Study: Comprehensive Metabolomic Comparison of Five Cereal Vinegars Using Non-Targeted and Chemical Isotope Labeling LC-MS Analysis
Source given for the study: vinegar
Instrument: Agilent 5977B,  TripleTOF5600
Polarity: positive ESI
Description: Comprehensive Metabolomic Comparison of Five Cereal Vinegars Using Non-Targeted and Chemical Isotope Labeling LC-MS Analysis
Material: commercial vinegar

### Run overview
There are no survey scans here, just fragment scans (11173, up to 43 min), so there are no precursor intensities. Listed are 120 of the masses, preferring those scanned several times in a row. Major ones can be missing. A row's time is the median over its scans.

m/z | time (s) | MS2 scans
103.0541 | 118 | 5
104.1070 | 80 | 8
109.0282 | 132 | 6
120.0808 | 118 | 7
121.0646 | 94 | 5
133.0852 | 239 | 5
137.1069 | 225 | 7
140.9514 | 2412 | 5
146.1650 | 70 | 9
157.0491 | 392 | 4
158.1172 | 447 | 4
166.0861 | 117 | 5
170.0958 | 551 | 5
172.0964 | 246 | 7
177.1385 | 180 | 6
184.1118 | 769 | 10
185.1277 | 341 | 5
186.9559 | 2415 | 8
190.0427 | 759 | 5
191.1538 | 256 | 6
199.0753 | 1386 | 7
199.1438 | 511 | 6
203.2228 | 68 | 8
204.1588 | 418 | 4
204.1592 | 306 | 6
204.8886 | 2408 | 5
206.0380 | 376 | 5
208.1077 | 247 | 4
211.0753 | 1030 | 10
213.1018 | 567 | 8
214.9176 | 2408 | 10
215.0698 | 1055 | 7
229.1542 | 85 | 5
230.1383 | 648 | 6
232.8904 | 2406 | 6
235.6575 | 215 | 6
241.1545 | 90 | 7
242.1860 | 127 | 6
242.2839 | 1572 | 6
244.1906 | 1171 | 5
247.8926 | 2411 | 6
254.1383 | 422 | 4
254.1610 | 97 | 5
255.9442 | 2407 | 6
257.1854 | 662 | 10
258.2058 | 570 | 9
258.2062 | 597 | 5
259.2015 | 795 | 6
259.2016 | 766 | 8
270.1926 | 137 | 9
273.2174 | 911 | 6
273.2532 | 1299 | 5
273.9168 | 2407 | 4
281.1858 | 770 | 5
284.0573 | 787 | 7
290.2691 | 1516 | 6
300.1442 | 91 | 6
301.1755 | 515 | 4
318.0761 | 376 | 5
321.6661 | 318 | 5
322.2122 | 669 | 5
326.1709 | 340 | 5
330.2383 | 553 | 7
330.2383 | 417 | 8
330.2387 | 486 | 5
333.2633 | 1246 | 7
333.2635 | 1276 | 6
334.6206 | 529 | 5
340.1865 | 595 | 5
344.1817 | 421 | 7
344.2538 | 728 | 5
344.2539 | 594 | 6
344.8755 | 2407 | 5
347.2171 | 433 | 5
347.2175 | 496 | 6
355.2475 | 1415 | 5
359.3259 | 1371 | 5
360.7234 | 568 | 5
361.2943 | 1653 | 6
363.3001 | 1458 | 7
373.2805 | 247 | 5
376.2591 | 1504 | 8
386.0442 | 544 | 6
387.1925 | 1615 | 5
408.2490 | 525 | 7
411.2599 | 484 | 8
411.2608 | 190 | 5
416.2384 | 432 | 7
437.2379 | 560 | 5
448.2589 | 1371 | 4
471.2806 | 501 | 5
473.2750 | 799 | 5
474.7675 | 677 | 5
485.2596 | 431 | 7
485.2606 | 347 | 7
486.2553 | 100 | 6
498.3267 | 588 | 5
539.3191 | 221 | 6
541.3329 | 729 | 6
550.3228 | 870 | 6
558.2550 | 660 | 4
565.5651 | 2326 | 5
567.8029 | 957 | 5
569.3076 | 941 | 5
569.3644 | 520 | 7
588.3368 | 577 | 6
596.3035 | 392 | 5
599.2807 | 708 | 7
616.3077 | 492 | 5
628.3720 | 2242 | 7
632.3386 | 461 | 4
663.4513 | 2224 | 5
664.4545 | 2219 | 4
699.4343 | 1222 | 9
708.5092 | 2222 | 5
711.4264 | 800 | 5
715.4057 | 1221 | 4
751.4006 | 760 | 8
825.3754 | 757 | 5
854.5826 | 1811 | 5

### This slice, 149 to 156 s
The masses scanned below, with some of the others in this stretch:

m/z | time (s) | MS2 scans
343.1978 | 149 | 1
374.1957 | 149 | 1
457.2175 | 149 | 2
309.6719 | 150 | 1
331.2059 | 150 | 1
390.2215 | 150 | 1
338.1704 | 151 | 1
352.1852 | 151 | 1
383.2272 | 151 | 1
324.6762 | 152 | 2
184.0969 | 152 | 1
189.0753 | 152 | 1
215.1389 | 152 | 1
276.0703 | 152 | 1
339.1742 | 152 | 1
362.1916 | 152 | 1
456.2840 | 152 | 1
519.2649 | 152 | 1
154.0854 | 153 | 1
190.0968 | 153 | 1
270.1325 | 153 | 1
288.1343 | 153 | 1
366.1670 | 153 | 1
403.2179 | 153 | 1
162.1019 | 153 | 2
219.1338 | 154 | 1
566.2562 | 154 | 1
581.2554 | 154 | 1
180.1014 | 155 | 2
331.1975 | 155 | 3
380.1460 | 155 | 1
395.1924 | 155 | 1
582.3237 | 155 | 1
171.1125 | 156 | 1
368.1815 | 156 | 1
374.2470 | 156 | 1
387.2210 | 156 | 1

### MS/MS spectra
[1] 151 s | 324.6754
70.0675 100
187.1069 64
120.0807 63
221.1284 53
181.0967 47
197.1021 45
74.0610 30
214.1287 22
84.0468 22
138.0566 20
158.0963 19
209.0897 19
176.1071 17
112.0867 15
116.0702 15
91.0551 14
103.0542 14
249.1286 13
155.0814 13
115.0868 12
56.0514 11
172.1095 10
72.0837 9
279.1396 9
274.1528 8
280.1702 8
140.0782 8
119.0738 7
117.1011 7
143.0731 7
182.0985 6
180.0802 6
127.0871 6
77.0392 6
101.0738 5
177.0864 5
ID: By mass alone: 120.0807 C8H10N+, 116.0702 C5H10NO2+, 115.0868 C5H11N2O+, 103.0542 C8H7+, 91.0551 C7H7+, 77.0392 C6H5+, 74.0610 C3H8NO+. Possible markers: 120.0807 (phenylalanine immonium). No formula scored well. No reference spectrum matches.

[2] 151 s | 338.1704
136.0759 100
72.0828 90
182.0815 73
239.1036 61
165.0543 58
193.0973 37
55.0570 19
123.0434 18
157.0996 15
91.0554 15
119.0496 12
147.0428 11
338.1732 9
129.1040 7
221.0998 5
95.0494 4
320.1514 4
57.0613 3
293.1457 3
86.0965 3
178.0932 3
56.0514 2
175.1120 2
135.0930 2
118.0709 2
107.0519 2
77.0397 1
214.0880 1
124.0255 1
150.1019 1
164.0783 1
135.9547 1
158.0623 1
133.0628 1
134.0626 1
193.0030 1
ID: [M+H]+ of C16H23N3O5; a weak lead is Val-Gly-Tyr, CC(C)C(N)C(=O)NCC(=O)NC(Cc1ccc(O)cc1)C(=O)O or something close to it. Estimated probability 0.63. Class: Polypeptides.
Peak assignments: m/z 91.0554 C7H7+ | m/z 95.0494 C6H7O+ | m/z 119.0496 C8H7O+ | m/z 123.0434 C7H7O2+ | m/z 136.0759 C8H10NO+ | m/z 147.0428 C7H5N3O+• | m/z 165.0543 C9H9O3+ | m/z 182.0815 C9H12NO3+ | m/z 193.0973 C10H13N2O2+ | m/z 239.1036 C11H15N2O4+ (loss of C5H9NO) | m/z 338.1732 C16H24N3O5+ (precursor)

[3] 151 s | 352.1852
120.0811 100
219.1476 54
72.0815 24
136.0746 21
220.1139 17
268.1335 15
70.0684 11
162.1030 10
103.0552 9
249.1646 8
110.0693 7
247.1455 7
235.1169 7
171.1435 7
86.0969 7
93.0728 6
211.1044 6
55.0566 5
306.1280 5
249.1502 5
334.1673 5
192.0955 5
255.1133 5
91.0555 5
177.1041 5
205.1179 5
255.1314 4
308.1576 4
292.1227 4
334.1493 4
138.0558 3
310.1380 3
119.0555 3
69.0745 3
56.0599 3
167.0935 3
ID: [M+H]+ of C17H25N3O5; a weak lead is Phe-Val-Ser, CC(C)C(NC(=O)C(N)Cc1ccccc1)C(=O)NC(CO)C(=O)O or something close to it. Estimated probability 0.64.
Peak assignments: m/z 72.0815 C4H10N+ | m/z 86.0969 C5H12N+ | m/z 91.0555 C7H7+ | m/z 103.0552 C8H7+ | m/z 120.0811 C8H10N+ | m/z 162.1030 C9H12N3+ | m/z 205.1179 C8H17N2O4+ | m/z 220.1139 C16H14N+ | m/z 247.1455 C14H19N2O2+ | m/z 249.1502 C15H21O3+ | m/z 255.1133 C15H15N2O2+

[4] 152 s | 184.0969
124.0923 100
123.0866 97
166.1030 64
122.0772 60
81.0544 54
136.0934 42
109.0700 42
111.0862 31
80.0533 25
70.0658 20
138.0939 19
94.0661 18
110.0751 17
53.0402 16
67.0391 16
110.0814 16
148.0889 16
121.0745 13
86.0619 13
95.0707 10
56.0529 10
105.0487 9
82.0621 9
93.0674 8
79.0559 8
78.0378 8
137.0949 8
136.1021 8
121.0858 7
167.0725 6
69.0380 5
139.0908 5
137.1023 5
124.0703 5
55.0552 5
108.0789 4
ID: Mass differences fit CH4S to 136.0934. By mass alone: 94.0661 C6H8N+, 70.0658 C4H8N+. Possible markers: 70.0658 (proline immonium). No formula scored well. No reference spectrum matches.

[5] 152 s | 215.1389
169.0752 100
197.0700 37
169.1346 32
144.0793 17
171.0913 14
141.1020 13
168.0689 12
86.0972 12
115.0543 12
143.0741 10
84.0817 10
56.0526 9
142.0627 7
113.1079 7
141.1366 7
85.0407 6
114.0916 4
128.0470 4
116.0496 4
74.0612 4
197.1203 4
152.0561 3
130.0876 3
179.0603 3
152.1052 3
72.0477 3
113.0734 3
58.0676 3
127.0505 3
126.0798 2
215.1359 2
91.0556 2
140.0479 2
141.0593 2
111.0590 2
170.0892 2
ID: C10H19N2O3+; most likely C10H18N2O3 as [M+H]+. No structure assigned. Some main peaks are unassigned, so the spectrum may be mixed.

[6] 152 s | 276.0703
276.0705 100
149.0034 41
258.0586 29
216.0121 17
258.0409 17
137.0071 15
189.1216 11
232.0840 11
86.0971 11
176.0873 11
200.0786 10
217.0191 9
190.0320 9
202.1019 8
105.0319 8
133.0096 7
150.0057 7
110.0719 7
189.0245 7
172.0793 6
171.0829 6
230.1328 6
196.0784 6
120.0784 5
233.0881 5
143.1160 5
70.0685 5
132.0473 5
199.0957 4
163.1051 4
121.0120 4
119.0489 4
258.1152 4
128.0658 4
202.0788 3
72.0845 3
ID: By mass alone: 86.0971 C5H12N+. Possible markers: 86.0971 (leucine or isoleucine immonium). No formula scored well. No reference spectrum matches.

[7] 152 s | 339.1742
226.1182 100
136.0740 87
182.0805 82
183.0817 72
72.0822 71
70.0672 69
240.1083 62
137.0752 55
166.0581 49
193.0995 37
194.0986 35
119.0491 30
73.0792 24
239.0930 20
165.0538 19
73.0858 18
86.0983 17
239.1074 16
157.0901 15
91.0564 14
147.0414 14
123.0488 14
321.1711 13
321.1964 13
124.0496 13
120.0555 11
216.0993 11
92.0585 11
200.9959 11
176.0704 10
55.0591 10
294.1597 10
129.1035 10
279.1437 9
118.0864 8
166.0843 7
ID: [M+H]+ of C16H23N3O5; a weak lead is Val-Gly-Tyr, CC(C)C(N)C(=O)NCC(=O)NC(Cc1ccc(O)cc1)C(=O)O or something close to it. Estimated probability 0.54. Class: Polypeptides. The selected precursor is its M+1 isotope peak.

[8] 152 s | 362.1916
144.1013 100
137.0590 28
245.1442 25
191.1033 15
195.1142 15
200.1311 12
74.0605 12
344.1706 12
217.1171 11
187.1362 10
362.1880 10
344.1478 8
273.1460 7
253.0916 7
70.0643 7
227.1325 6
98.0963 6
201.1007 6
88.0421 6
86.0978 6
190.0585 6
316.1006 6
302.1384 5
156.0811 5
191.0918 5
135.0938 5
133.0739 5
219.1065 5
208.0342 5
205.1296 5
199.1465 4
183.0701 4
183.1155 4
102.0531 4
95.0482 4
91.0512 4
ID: By mass alone: 156.0811 C11H10N+, 98.0963 C6H12N+, 74.0605 C3H8NO+, 70.0643 C4H8N+. Tentative formulas, best first: C15H28N3O7+, score 0.10. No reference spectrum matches.

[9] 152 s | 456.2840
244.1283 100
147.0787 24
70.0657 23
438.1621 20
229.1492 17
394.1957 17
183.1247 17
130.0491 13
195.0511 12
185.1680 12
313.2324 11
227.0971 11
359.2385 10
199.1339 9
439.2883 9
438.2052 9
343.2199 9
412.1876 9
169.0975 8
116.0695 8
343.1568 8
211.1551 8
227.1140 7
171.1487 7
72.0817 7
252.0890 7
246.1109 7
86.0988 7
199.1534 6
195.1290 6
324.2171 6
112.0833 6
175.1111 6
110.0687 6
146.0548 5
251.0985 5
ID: By mass alone: 72.0817 C4H10N+, 70.0657 C4H8N+. Possible markers: 70.0657 (proline immonium). No formula scored well. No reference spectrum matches.

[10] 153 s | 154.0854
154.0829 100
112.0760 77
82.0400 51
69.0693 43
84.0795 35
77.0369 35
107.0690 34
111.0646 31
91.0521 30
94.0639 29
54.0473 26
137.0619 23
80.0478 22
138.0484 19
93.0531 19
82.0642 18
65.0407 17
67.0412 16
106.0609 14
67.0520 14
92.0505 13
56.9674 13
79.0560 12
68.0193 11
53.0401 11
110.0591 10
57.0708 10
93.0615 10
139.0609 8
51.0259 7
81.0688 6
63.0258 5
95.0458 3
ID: Mass differences fit C2H2O to 112.0760, C2H4O2 to 94.0639. By mass alone: 92.0505 C6H6N+, 69.0693 C5H9+, 57.0708 C4H9+. No formula scored well. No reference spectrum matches.

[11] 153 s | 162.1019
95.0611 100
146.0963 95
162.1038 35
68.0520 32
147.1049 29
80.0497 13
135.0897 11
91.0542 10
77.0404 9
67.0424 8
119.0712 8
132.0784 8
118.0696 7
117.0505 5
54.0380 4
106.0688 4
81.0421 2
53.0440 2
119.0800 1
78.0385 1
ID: By mass alone: 119.0712 C5H11O3+, 95.0611 C5H7N2+, 91.0542 C7H7+, 80.0497 C5H6N+. No formula scored well. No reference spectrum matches.

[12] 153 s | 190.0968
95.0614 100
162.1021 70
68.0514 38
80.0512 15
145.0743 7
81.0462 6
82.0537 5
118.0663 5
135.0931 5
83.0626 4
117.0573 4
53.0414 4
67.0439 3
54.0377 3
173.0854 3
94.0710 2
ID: Best ion formula, uncertain: C10H12N3O+. This spectrum alone may not be enough to confirm it. Estimated probability 0.73.
Peak assignments: m/z 95.0614 C5H7N2+ (loss of C5H5NO) | m/z 118.0663 C8H8N+ (loss of C2H4N2O) | m/z 162.1021 C9H12N3+ (loss of CO)

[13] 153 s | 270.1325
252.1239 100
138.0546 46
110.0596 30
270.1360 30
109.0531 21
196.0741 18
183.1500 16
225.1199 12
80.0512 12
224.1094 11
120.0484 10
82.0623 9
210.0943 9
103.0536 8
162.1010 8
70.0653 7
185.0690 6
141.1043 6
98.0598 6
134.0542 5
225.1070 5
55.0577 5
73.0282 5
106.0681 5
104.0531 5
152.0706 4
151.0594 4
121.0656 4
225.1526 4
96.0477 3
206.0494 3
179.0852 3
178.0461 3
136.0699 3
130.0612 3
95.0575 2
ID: Best ion formula, uncertain: C13H20NO5+. Another ion of the same compound would help confirm this. Estimated probability 0.89.
Peak assignments: m/z 70.0653 C4H8N+ | m/z 73.0282 C3H5O2+ | m/z 98.0598 C5H8NO+ | m/z 103.0536 C8H7+ | m/z 109.0531 C6H7NO+• | m/z 110.0596 C6H8NO+ | m/z 138.0546 C7H8NO2+ | m/z 151.0594 C5H11O5+ | m/z 152.0706 C8H10NO2+ | m/z 196.0741 C10H12O4+• | m/z 252.1239 C13H18NO4+ (loss of H2O) | m/z 270.1360 C13H20NO5+ (precursor)

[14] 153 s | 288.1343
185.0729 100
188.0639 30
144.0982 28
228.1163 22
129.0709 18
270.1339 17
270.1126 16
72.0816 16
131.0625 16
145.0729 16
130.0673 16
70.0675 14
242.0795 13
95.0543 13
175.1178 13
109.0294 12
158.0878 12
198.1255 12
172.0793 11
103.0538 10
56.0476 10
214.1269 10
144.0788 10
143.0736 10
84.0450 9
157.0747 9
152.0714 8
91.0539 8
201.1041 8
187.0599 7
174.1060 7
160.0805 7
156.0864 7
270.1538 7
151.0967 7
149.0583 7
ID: Best ion formula, uncertain: C15H18N3O3+. Some main peaks are unassigned, so the spectrum may be mixed.

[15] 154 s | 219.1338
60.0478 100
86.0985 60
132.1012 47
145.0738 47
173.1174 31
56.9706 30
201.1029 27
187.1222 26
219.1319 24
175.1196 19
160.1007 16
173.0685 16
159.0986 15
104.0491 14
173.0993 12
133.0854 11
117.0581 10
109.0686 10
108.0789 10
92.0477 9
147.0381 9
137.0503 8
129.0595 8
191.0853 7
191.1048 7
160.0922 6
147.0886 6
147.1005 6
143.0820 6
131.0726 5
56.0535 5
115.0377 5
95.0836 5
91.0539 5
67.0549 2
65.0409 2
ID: Best ion formula, uncertain: C9H19N2O4+.

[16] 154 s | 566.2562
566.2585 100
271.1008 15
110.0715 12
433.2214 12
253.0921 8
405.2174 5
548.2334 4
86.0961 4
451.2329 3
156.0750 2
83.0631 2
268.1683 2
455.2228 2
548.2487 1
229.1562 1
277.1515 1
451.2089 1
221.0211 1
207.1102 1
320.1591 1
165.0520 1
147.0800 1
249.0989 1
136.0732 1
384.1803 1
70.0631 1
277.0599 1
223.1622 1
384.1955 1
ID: By mass alone: 86.0961 C5H12N+. Possible markers: 86.0961 (leucine or isoleucine immonium). Tentative formulas, best first: C26H41NNaO11+, score 0.35. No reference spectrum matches.

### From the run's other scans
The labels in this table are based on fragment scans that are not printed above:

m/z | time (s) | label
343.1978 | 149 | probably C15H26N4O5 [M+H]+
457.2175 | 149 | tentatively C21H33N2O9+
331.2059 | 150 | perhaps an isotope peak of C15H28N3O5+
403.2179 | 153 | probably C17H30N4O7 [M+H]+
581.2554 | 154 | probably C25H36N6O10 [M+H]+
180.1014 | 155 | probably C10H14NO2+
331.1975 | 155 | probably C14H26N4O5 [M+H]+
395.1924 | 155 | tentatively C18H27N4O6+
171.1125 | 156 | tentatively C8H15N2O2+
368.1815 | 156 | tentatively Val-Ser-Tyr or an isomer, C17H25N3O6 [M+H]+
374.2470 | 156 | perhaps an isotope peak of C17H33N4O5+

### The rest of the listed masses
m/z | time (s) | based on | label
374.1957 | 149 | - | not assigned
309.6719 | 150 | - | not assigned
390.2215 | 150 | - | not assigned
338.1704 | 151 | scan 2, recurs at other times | tentatively Val-Gly-Tyr or an isomer, C16H23N3O5 [M+H]+ (perhaps background, or a peak's tail)
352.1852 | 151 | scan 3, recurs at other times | tentatively Phe-Val-Ser or an isomer, C17H25N3O5 [M+H]+ (perhaps background, or a peak's tail)
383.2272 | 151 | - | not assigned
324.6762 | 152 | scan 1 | not assigned
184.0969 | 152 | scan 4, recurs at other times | not assigned (perhaps background, or a peak's tail)
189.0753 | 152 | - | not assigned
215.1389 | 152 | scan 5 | probably C10H18N2O3 [M+H]+ (the spectrum may be mixed)
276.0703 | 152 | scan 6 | not assigned
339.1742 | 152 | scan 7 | perhaps an isotope peak of C16H24N3O5+
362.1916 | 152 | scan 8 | not assigned
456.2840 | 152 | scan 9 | not assigned
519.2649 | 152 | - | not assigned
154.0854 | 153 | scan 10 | not assigned
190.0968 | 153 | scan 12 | tentatively C10H12N3O+
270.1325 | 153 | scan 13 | tentatively C13H20NO5+
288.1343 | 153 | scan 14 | tentatively C15H18N3O3+ (the spectrum may be mixed)
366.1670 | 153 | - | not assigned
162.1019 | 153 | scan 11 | not assigned
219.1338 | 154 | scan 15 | tentatively C9H19N2O4+
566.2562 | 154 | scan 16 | not assigned
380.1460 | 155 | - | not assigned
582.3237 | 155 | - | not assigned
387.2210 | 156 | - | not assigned